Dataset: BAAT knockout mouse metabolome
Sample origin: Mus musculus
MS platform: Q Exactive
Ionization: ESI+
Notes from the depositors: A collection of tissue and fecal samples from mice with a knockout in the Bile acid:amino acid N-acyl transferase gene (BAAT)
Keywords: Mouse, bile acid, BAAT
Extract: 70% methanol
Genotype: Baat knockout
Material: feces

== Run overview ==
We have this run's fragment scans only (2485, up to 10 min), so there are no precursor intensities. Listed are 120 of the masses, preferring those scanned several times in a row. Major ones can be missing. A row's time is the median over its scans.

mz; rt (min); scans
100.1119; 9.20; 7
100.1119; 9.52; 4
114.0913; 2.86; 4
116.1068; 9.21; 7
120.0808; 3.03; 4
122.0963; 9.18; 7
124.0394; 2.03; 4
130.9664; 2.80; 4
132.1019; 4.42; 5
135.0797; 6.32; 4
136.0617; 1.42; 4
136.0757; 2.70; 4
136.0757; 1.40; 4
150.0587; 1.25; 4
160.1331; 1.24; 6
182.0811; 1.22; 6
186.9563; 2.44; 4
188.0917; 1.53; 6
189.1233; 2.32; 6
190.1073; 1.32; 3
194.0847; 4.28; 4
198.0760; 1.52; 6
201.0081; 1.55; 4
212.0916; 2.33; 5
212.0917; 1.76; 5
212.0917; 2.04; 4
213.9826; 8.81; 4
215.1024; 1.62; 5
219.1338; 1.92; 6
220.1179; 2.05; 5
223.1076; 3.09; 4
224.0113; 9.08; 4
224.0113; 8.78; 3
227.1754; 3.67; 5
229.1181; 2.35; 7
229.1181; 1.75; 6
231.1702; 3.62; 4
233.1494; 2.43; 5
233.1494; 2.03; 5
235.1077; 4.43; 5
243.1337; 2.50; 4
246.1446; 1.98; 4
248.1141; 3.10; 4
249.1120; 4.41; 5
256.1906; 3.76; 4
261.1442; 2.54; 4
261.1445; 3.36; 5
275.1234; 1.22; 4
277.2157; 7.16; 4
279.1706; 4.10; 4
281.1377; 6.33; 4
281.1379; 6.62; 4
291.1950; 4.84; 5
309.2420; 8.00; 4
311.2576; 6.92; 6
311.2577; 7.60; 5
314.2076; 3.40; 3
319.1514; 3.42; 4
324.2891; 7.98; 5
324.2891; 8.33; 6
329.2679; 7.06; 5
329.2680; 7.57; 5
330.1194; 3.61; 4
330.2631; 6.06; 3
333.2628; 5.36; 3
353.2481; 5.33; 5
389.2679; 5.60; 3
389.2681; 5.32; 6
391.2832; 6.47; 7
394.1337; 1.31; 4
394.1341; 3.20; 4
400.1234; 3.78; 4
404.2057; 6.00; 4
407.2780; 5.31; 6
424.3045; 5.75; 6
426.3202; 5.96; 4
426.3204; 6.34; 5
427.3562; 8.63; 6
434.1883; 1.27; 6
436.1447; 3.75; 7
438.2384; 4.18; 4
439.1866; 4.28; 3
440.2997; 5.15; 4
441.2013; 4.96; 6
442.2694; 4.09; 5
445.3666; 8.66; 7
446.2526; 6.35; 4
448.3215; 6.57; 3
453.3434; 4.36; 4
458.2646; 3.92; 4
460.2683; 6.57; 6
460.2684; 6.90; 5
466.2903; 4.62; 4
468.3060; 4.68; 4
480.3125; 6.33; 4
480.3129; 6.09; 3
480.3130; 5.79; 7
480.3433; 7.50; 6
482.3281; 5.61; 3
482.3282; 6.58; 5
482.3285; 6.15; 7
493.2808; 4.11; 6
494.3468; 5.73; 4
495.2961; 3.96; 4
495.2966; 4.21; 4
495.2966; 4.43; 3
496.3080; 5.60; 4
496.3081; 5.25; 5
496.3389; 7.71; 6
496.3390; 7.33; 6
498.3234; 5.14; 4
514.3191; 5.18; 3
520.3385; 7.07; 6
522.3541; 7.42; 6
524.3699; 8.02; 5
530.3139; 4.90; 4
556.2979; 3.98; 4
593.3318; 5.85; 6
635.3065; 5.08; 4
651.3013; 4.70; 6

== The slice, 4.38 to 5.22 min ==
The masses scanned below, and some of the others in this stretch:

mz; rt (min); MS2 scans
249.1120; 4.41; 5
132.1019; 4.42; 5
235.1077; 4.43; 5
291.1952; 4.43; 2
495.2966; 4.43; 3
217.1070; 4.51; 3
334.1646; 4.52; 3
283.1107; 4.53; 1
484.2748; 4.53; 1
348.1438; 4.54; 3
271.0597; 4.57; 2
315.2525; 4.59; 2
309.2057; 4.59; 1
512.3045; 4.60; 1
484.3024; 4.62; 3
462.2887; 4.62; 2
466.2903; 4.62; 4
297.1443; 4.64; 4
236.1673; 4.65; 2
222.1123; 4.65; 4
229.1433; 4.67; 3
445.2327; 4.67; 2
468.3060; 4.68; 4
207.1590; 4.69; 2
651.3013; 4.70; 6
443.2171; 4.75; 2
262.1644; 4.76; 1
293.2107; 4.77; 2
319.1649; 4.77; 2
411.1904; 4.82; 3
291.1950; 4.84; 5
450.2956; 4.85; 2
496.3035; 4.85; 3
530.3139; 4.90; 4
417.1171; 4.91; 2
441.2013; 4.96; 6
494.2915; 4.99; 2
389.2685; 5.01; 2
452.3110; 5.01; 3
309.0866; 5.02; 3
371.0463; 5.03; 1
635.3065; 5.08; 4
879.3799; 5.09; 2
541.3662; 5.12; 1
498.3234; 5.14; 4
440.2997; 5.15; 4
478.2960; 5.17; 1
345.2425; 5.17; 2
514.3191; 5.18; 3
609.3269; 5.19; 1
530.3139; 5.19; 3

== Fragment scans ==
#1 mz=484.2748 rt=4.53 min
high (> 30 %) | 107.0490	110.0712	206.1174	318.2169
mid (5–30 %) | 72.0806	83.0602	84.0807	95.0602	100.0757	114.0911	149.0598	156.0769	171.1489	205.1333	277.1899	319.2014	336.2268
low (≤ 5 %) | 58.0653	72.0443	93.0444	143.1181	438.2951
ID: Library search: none. No confident formula. Fragments with one fitting formula: 171.1489 C9H19N2O+, 156.0769 C6H10N3O2+, 114.0911 C6H12NO+, 110.0712 C5H8N3+, 107.0490 C7H7O+, 100.0757 C5H10NO+, 95.0602 C5H7N2+, 84.0807 C5H10N+, 83.0602 C4H7N2+, 72.0806 C4H10N+. Possible markers: 110.0712 (histidine immonium).

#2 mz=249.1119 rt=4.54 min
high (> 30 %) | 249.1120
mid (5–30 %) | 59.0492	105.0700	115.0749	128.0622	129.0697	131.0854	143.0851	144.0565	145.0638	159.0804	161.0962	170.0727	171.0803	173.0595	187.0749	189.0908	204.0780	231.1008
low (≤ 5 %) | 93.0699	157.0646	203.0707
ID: Composition C14H17O4+; not identified further. Confidence 1.00.
Peak assignments: 59.0492 = C3H7O+ (loss of C11H10O3); 93.0699 = C7H9+ (loss of C7H8O4); 105.0700 = C8H9+ (loss of C6H8O4); 115.0749 = C6H11O2+ (loss of C8H6O2); 128.0622 = C10H8+•; 129.0697 = C10H9+ (loss of C4H8O4); 131.0854 = C10H11+ (loss of C4H6O4); 143.0851 = C11H11+ (loss of C3H6O4); 144.0565 = C10H8O+•; 145.0638 = C10H9O+ (loss of C4H8O3); 157.0646 = C11H9O+ (loss of C3H8O3); 159.0804 = C11H11O+ (loss of C3H6O3); 161.0962 = C11H13O+ (loss of C3H4O3); 170.0727 = C12H10O+•; 171.0803 = C12H11O+ (loss of C2H6O3); 173.0595 = C11H9O2+ (loss of C3H8O2); 187.0749 = C12H11O2+ (loss of C2H6O2); 189.0908 = C12H13O2+ (loss of C2H4O2); 203.0707 = C12H11O3+ (loss of C2H6O); 204.0780 = C12H12O3+•; 231.1008 = C14H15O3+ (loss of H2O); 249.1120 = precursor

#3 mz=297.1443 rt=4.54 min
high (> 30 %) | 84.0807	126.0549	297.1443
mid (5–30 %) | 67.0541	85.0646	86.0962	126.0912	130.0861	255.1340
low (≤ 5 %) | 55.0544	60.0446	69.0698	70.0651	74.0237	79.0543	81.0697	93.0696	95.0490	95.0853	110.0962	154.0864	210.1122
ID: Ion C14H21N2O5+, likely [M+H]+ of C14H20N2O5; structure open. Confidence 0.94.
Possible structures for C14H20N2O5 [M+H]+ (probability): 0.10 CC(=O)NC(CCCCn1cc(O)c(=O)cc1C)C(=O)O (in silico); 0.07 CC(=O)NC(CCCCn1ccc(=O)c(O)c1C)C(=O)O (in silico); 0.83 something else
Peak assignments: 60.0446 = C2H6NO+; 67.0541 = C5H7+; 69.0698 = C5H9+; 70.0651 = C4H8N+; 74.0237 = C2H4NO2+; 79.0543 = C6H7+; 84.0807 = C5H10N+; 85.0646 = C5H9O+; 86.0962 = C5H12N+; 93.0696 = C7H9+; 95.0490 = C6H7O+; 95.0853 = C7H11+; 126.0549 = C6H8NO2+ (loss of C8H13NO3); 126.0912 = C7H12NO+ (loss of C7H9NO4); 130.0861 = C6H12NO2+ (loss of C8H9NO3); 154.0864 = C8H12NO2+ (loss of C6H9NO3); 210.1122 = C11H16NO3+ (loss of C3H5NO2); 255.1340 = C12H19N2O4+ (loss of C2H2O); 297.1443 = precursor

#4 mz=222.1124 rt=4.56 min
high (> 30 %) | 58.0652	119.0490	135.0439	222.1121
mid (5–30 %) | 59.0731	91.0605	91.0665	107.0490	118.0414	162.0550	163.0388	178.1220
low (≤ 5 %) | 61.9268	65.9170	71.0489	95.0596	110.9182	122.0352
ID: Composition C12H16NO3+; not identified further. Confidence 1.00.
Peak assignments: 58.0652 = C3H8N+ (loss of C9H8O3); 71.0489 = C4H7O+ (loss of C8H9NO2); 107.0490 = C7H7O+ (loss of C5H9NO2); 118.0414 = C8H6O+•; 119.0490 = C8H7O+ (loss of C4H9NO2); 135.0439 = C8H7O2+ (loss of C4H9NO); 162.0550 = C9H8NO2+ (loss of C3H8O); 163.0388 = C9H7O3+ (loss of C3H9N); 178.1220 = C11H16NO+ (loss of CO2); 222.1121 = precursor

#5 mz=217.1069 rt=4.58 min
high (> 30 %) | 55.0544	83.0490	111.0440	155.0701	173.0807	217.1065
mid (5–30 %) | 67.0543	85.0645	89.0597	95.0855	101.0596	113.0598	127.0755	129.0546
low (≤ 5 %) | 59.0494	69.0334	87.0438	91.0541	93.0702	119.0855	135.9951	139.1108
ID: Composition C10H17O5+; not identified further. Confidence 0.90.
Peak assignments: 55.0544 = C4H7+ (loss of C6H10O5); 67.0543 = C5H7+ (loss of C5H10O5); 83.0490 = C5H7O+ (loss of C5H10O4); 85.0645 = C5H9O+ (loss of C5H8O4); 87.0438 = C4H7O2+ (loss of C6H10O3); 89.0597 = C4H9O2+ (loss of C6H8O3); 93.0702 = C7H9+ (loss of C3H8O5); 95.0855 = C7H11+ (loss of C3H6O5); 101.0596 = C5H9O2+ (loss of C5H8O3); 111.0440 = C6H7O2+ (loss of C4H10O3); 113.0598 = C6H9O2+ (loss of C4H8O3); 127.0755 = C7H11O2+ (loss of C3H6O3); 129.0546 = C6H9O3+ (loss of C4H8O2); 155.0701 = C8H11O3+ (loss of C2H6O2); 173.0807 = C8H13O4+ (loss of C2H4O); 217.1065 = precursor

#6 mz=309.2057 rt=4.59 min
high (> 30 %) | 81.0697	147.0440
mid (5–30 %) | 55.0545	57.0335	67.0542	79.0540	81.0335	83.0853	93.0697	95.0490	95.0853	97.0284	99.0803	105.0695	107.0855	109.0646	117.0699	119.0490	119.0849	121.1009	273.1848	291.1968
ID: Composition C18H29O4+; not identified further. Confidence 0.91.
Peak assignments: 55.0545 = C4H7+; 57.0335 = C3H5O+; 67.0542 = C5H7+; 79.0540 = C6H7+; 81.0335 = C5H5O+; 81.0697 = C6H9+; 83.0853 = C6H11+; 93.0697 = C7H9+; 95.0490 = C6H7O+; 95.0853 = C7H11+; 97.0284 = C5H5O2+; 99.0803 = C6H11O+; 105.0695 = C8H9+; 107.0855 = C8H11+; 109.0646 = C7H9O+; 117.0699 = C9H9+ (loss of C9H20O4); 119.0490 = C8H7O+ (loss of C10H22O3); 119.0849 = C9H11+ (loss of C9H18O4); 121.1009 = C9H13+ (loss of C9H16O4); 147.0440 = C9H7O2+; 273.1848 = C18H25O2+ (loss of 2 H2O)

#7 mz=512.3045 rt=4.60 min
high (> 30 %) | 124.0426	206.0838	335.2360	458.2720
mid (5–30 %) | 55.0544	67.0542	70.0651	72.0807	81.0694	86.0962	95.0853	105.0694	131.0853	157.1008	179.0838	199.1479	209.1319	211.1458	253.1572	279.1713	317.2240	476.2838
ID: Best ion formula, uncertain: C27H46NO6S+. Confidence 0.71.
Possible structures for C27H45NO6S [M+H]+ (probability): 0.21 CC(CCC(=O)NCCS(C)(=O)=O)C1CCC2C3C(=O)CC4CC(O)CCC4(C)C3CC(O)C12C (in silico); 0.79 something else
Peak assignments: 55.0544 = C4H7+; 67.0542 = C5H7+; 70.0651 = C4H8N+; 72.0807 = C4H10N+; 81.0694 = C6H9+; 86.0962 = C5H12N+; 95.0853 = C7H11+; 105.0694 = C8H9+; 124.0426 = C3H10NO2S+; 131.0853 = C10H11+; 157.1008 = C12H13+; 199.1479 = C15H19+; 206.0838 = C8H16NO3S+; 209.1319 = C16H17+; 335.2360 = C24H31O+; 458.2720 = C27H40NO3S+ (loss of 3 H2O); 476.2838 = C27H42NO4S+ (loss of 2 H2O)

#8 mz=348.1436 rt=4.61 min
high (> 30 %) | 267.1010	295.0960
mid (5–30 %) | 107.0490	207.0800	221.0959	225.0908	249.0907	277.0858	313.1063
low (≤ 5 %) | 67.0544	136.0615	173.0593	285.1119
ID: Ion C18H22NO6+, likely [M+NH4]+ of C18H18O6; structure open. Confidence 0.98.
Possible structures for C18H18O6 [M+NH4]+ (probability): 0.09 O=C(O)CCc1ccc(O)c(-c2cc(CCC(=O)O)ccc2O)c1; 0.04 2,2-bis(3-hydroxyphenyl)hexanedioic acid, O=C(O)CCCC(C(=O)O)(c1cccc(O)c1)c1cccc(O)c1; 0.03 O=C(O)CCc1cccc(O)c1-c1c(O)cccc1CCC(=O)O (in silico); 0.84 something else
Peak assignments: 67.0544 = C5H7+; 107.0490 = C7H7O+; 207.0800 = C15H11O+; 221.0959 = C16H13O+; 225.0908 = C15H13O2+ (loss of C3H9NO4); 249.0907 = C17H13O2+; 267.1010 = C17H15O3+; 277.0858 = C18H13O3+; 295.0960 = C18H15O4+ (loss of 2 H2O + NH3); 313.1063 = C18H17O5+ (loss of H2O + NH3)

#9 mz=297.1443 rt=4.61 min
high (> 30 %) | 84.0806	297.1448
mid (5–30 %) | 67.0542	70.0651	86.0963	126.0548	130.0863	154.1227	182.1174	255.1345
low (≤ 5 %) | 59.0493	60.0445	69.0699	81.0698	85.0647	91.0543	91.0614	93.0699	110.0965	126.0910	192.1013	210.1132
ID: Best ion formula, uncertain: C14H21N2O5+. Confidence 0.50.
Peak assignments: 59.0493 = C3H7O+; 60.0445 = C2H6NO+; 67.0542 = C5H7+; 69.0699 = C5H9+; 70.0651 = C4H8N+; 81.0698 = C6H9+; 84.0806 = C5H10N+; 85.0647 = C5H9O+; 86.0963 = C5H12N+; 91.0543 = C7H7+; 93.0699 = C7H9+; 110.0965 = C7H12N+ (loss of C7H9NO5); 126.0548 = C6H8NO2+ (loss of C8H13NO3); 126.0910 = C7H12NO+ (loss of C7H9NO4); 130.0863 = C6H12NO2+ (loss of C8H9NO3); 154.1227 = C9H16NO+ (loss of C5H5NO4); 182.1174 = C10H16NO2+ (loss of C4H5NO3); 192.1013 = C11H14NO2+ (loss of C3H7NO3); 210.1132 = C11H16NO3+ (loss of C3H5NO2); 255.1345 = C12H19N2O4+ (loss of C2H2O); 297.1448 = precursor

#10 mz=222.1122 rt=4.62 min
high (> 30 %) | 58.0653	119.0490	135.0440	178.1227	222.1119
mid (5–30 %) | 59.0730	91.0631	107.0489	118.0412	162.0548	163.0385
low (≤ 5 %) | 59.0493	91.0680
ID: Composition C12H16NO3+; not identified further. Confidence 1.00.
Peak assignments: 58.0653 = C3H8N+ (loss of C9H8O3); 59.0493 = C3H7O+ (loss of C9H9NO2); 107.0489 = C7H7O+ (loss of C5H9NO2); 118.0412 = C8H6O+•; 119.0490 = C8H7O+ (loss of C4H9NO2); 135.0440 = C8H7O2+ (loss of C4H9NO); 162.0548 = C9H8NO2+ (loss of C3H8O); 163.0385 = C9H7O3+ (loss of C3H9N); 178.1227 = C11H16NO+ (loss of CO2); 222.1119 = precursor

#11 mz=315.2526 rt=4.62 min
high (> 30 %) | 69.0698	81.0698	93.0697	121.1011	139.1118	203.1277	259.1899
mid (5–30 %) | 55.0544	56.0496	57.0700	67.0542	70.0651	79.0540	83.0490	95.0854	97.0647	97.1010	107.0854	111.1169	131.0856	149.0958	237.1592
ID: Level 2: Dibutyl sebacate | C18H34O4 | [M+H]+ | CCCCOC(=O)CCCCCCCCC(=O)OCCCC.
Peak assignments: 55.0544 = C4H7+; 57.0700 = C4H9+ (piece *CCCC); 67.0542 = C5H7+; 69.0698 = C5H9+; 79.0540 = C6H7+; 81.0698 = C6H9+; 83.0490 = C5H7O+; 93.0697 = C7H9+; 95.0854 = C7H11+; 97.0647 = C6H9O+; 97.1010 = C7H13+; 107.0854 = C8H11+; 111.1169 = C8H15+; 121.1011 = C9H13+; 131.0856 = C10H11+; 139.1118 = C9H15O+ (loss of C9H20O3); 149.0958 = C10H13O+; 203.1277 = C10H19O4+ (loss of C8H16); 259.1899 = C14H27O4+ (piece *OC(=O)CCCCCCCCC(=O)OCCCC)

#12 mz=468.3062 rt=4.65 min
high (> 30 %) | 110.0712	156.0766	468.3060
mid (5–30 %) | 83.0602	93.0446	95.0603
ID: Composition C24H42N3O6+; not identified further. Confidence 1.00.
Peak assignments: 83.0602 = C4H7N2+; 93.0446 = C5H5N2+; 95.0603 = C5H7N2+; 110.0712 = C5H8N3+; 156.0766 = C6H10N3O2+; 468.3060 = precursor

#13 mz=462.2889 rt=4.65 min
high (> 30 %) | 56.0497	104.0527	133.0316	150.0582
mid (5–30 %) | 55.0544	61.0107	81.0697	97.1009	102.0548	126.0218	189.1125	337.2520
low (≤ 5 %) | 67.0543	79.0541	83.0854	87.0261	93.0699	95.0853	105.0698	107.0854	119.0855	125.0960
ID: Best ion formula, uncertain: C23H44NO6S+. Confidence 0.72.
Peak assignments: 55.0544 = C4H7+; 56.0497 = C3H6N+; 61.0107 = C2H5S+; 67.0543 = C5H7+; 81.0697 = C6H9+; 83.0854 = C6H11+; 97.1009 = C7H13+; 102.0548 = C4H8NO2+; 104.0527 = C4H10NS+; 107.0854 = C8H11+; 119.0855 = C9H11+; 125.0960 = C8H13O+; 126.0218 = C2H8NO3S+; 133.0316 = C5H9O2S+; 150.0582 = C5H12NO2S+; 189.1125 = C9H17O4+

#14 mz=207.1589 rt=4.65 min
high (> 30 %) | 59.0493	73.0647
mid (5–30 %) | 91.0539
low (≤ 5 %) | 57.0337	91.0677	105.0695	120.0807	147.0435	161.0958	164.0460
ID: Ion C10H23O4+, likely [M+H]+ of C10H22O4; structure open. Confidence 0.96. Class: Organooxygen compounds.
Possible structures for C10H22O4 [M+H]+ (probability): 0.44 COCC(C)OCC(C)OCC(C)O; 0.04 2-[2-(2-methoxypropoxy)propoxy]propan-1-ol, COC(C)COC(C)COC(C)CO; 0.52 something else
Peak assignments: 57.0337 = C3H5O+; 59.0493 = C3H7O+ (loss of C7H16O3); 73.0647 = C4H9O+ (loss of C6H14O3); 91.0539 = C7H7+; 105.0695 = C8H9+

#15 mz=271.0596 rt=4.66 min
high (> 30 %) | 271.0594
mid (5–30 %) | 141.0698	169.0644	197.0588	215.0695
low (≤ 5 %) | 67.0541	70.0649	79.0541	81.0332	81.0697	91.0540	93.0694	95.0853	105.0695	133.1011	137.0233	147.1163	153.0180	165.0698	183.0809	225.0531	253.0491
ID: Formula only (level 4): ion C15H11O5+; adduct uncertain.
Peak assignments: 81.0332 = C5H5O+ (loss of C10H6O4); 91.0540 = C7H7+ (loss of C8H4O5); 137.0233 = C7H5O3+ (loss of C8H6O2); 141.0698 = C11H9+ (loss of C4H2O5); 153.0180 = C7H5O4+ (loss of C8H6O); 165.0698 = C13H9+ (loss of C2H2O5); 169.0644 = C12H9O+ (loss of C3H2O4); 183.0809 = C13H11O+ (loss of C2O4); 197.0588 = C13H9O2+ (loss of C2H2O3); 215.0695 = C13H11O3+ (loss of C2O2); 253.0491 = C15H9O4+ (loss of H2O); 271.0594 = precursor

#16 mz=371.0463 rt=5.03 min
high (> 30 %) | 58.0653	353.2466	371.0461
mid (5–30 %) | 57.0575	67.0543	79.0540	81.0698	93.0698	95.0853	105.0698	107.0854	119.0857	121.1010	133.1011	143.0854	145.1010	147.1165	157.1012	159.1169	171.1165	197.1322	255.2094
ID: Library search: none. No confident formula. Fragments with one fitting formula: 159.1169 C12H15+, 157.1012 C12H13+, 147.1165 C11H15+, 145.1010 C11H13+, 143.0854 C11H11+, 133.1011 C10H13+, 121.1010 C9H13+, 119.0857 C9H11+, 107.0854 C8H11+, 105.0698 C8H9+, 95.0853 C7H11+, 93.0698 C7H9+, 81.0698 C6H9+, 79.0540 C6H7+, 67.0543 C5H7+, 58.0653 C3H8N+.

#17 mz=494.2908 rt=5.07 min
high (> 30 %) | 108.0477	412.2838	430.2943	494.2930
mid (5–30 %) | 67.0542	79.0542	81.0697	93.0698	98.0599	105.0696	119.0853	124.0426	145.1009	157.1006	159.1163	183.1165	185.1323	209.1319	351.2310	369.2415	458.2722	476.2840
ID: Ion C27H44NO5S+, likely [M+H]+ of C27H43NO5S; structure open. Confidence 0.85.
Possible structures for C27H43NO5S [M+H]+ (probability): 0.19 CC(CCC(=O)NCCS(C)=O)C1CCC2C3C(=O)CC4CC(O)CCC4(C)C3CC(=O)C12C (in silico); 0.81 something else
Peak assignments: 67.0542 = C5H7+; 79.0542 = C6H7+; 81.0697 = C6H9+; 93.0698 = C7H9+; 98.0599 = C5H8NO+; 105.0696 = C8H9+; 108.0477 = C3H10NOS+; 119.0853 = C9H11+; 124.0426 = C3H10NO2S+; 145.1009 = C11H13+; 157.1006 = C12H13+; 159.1163 = C12H15+; 183.1165 = C14H15+; 185.1323 = C14H17+; 209.1319 = C16H17+; 351.2310 = C24H31O2+; 369.2415 = C24H33O3+; 412.2838 = C26H38NO3+; 430.2943 = C26H40NO4+ (loss of CH4OS); 458.2722 = C27H40NO3S+ (loss of 2 H2O); 476.2840 = C27H42NO4S+ (loss of H2O); 494.2930 = precursor

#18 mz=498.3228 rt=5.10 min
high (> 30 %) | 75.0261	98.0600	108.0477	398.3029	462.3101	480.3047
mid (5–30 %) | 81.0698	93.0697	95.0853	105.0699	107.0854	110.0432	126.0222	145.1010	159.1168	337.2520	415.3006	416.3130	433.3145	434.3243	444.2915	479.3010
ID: Ion C27H48NO5S+, likely [M+H]+ of C27H47NO5S; structure open. A better scan would help confirm this. Confidence 0.90.
Possible structures for C27H47NO5S [M+H]+ (probability): 0.11 CSCCNC(=O)CCC(C)C1CCC2C3C(O)C(O)C4CC(O)CCC4(C)C3CC(O)C12C (in silico); 0.04 CSCCNC(=O)CCC(C)C1CCC2C3C(O)CC4(O)CC(O)CCC4(C)C3CC(O)C12C (in silico); 0.85 something else
Peak assignments: 75.0261 = C3H7S+; 81.0698 = C6H9+; 93.0697 = C7H9+; 95.0853 = C7H11+; 98.0600 = C5H8NO+; 105.0699 = C8H9+; 107.0854 = C8H11+; 108.0477 = C3H10NOS+; 126.0222 = C2H8NO3S+; 145.1010 = C11H13+; 159.1168 = C12H15+; 337.2520 = C24H33O+; 434.3243 = C26H44NO4+ (loss of CH4OS); 444.2915 = C27H42NO2S+ (loss of 3 H2O)

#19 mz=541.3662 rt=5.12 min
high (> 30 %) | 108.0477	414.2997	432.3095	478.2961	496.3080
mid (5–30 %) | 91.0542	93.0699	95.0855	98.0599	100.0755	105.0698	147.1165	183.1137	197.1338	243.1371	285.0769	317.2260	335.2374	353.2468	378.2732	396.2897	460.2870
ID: Best ion formula, uncertain: C29H53N2O5S+. Another ion of the same compound would help confirm this. Confidence 0.59.
Peak assignments: 91.0542 = C7H7+; 93.0699 = C7H9+; 95.0855 = C7H11+; 98.0599 = C5H8NO+; 100.0755 = C5H10NO+; 105.0698 = C8H9+; 108.0477 = C3H10NOS+; 147.1165 = C11H15+; 243.1371 = C16H19O2+; 317.2260 = C16H33N2O2S+; 353.2468 = C16H37N2O4S+ (loss of C13H16O); 396.2897 = C26H38NO2+; 414.2997 = C26H40NO3+; 432.3095 = C26H42NO4+; 460.2870 = C27H42NO3S+; 478.2961 = C27H44NO4S+; 496.3080 = C27H46NO5S+ (loss of C2H7N)

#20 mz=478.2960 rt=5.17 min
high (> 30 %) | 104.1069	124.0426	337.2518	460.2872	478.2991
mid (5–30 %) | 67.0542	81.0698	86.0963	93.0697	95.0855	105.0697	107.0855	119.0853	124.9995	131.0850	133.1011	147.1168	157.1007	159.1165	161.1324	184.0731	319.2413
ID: Best ion formula, uncertain: C27H44NO4S+. A better scan would help confirm this. Confidence 0.78.
Peak assignments: 67.0542 = C5H7+; 81.0698 = C6H9+; 86.0963 = C5H12N+; 93.0697 = C7H9+; 95.0855 = C7H11+; 104.1069 = C5H14NO+; 105.0697 = C8H9+; 107.0855 = C8H11+; 119.0853 = C9H11+; 124.0426 = C3H10NO2S+; 131.0850 = C10H11+; 133.1011 = C10H13+; 147.1168 = C11H15+; 157.1007 = C12H13+; 159.1165 = C12H15+; 161.1324 = C12H17+; 319.2413 = C24H31+; 337.2518 = C24H33O+; 460.2872 = C27H42NO3S+ (loss of H2O); 478.2991 = precursor

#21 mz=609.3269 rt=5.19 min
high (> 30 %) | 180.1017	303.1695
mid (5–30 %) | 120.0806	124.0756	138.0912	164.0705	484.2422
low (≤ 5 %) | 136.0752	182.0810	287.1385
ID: Ion C33H45N4O7+, likely [M+H]+ of C33H44N4O7; structure open. Confidence 0.84.
Peak assignments: 120.0806 = C8H10N+; 124.0756 = C7H10NO+; 136.0752 = C8H10NO+; 138.0912 = C8H12NO+; 164.0705 = C9H10NO2+; 180.1017 = C10H14NO2+; 303.1695 = C17H23N2O3+; 484.2422 = C26H34N3O6+ (loss of C7H11NO)

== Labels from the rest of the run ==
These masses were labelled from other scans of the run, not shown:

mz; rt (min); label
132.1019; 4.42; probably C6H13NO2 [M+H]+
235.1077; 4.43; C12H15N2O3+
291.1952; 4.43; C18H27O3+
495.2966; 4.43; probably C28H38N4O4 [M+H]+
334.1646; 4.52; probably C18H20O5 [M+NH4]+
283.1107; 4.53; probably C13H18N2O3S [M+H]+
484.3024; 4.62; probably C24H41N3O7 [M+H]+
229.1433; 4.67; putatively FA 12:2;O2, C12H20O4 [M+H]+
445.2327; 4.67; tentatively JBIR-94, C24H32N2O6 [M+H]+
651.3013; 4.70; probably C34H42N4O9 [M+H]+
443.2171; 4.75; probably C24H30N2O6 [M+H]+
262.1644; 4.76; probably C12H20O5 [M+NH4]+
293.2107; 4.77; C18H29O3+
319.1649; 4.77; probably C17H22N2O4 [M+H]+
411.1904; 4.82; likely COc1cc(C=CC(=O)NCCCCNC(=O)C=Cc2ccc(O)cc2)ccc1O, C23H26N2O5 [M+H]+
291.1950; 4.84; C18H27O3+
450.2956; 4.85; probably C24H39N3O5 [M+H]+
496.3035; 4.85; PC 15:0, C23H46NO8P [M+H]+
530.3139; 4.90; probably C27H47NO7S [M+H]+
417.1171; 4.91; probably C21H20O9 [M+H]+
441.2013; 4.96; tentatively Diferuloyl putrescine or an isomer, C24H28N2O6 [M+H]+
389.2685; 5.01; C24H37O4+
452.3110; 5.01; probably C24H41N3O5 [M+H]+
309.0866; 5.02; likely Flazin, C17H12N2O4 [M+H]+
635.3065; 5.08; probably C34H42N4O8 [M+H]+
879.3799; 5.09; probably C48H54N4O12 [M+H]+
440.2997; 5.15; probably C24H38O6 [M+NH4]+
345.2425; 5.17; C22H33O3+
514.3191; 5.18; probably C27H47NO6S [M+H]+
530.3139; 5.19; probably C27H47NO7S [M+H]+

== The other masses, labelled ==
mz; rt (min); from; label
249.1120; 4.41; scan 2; C14H17O4+
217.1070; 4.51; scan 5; C10H17O5+
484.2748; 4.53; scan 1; not assigned
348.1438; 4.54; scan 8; probably C18H18O6 [M+NH4]+
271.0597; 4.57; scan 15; C15H11O5+
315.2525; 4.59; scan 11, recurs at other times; putatively Dibutyl sebacate, C18H34O4 [M+H]+, usually a lab contaminant (perhaps background, or a peak's tail)
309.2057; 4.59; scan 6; C18H29O4+
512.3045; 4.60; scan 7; tentatively C27H46NO6S+
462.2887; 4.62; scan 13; tentatively C23H44NO6S+
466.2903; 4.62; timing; probably [M+H-H2O]+ of the molecule that gives 484.3024 (C24H41N3O7)
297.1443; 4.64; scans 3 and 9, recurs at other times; probably C14H20N2O5 [M+H]+ (perhaps background, or a peak's tail)
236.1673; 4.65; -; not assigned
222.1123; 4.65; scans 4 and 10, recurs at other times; C12H16NO3+ (perhaps background, or a peak's tail)
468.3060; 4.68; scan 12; C24H42N3O6+
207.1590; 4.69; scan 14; probably C10H22O4 [M+H]+
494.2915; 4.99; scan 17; probably C27H43NO5S [M+H]+
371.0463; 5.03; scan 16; not assigned
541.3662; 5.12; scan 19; tentatively C29H53N2O5S+
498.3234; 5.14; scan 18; probably C27H47NO5S [M+H]+
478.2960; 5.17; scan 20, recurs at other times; tentatively C27H44NO4S+ (perhaps background, or a peak's tail)
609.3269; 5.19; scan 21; probably C33H44N4O7 [M+H]+

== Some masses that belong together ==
- At 4.62 min, 2 masses probably come from one molecule, C24H41N3O7: 484.3024 [M+H]+ and 466.2903 [M+H-H2O]+.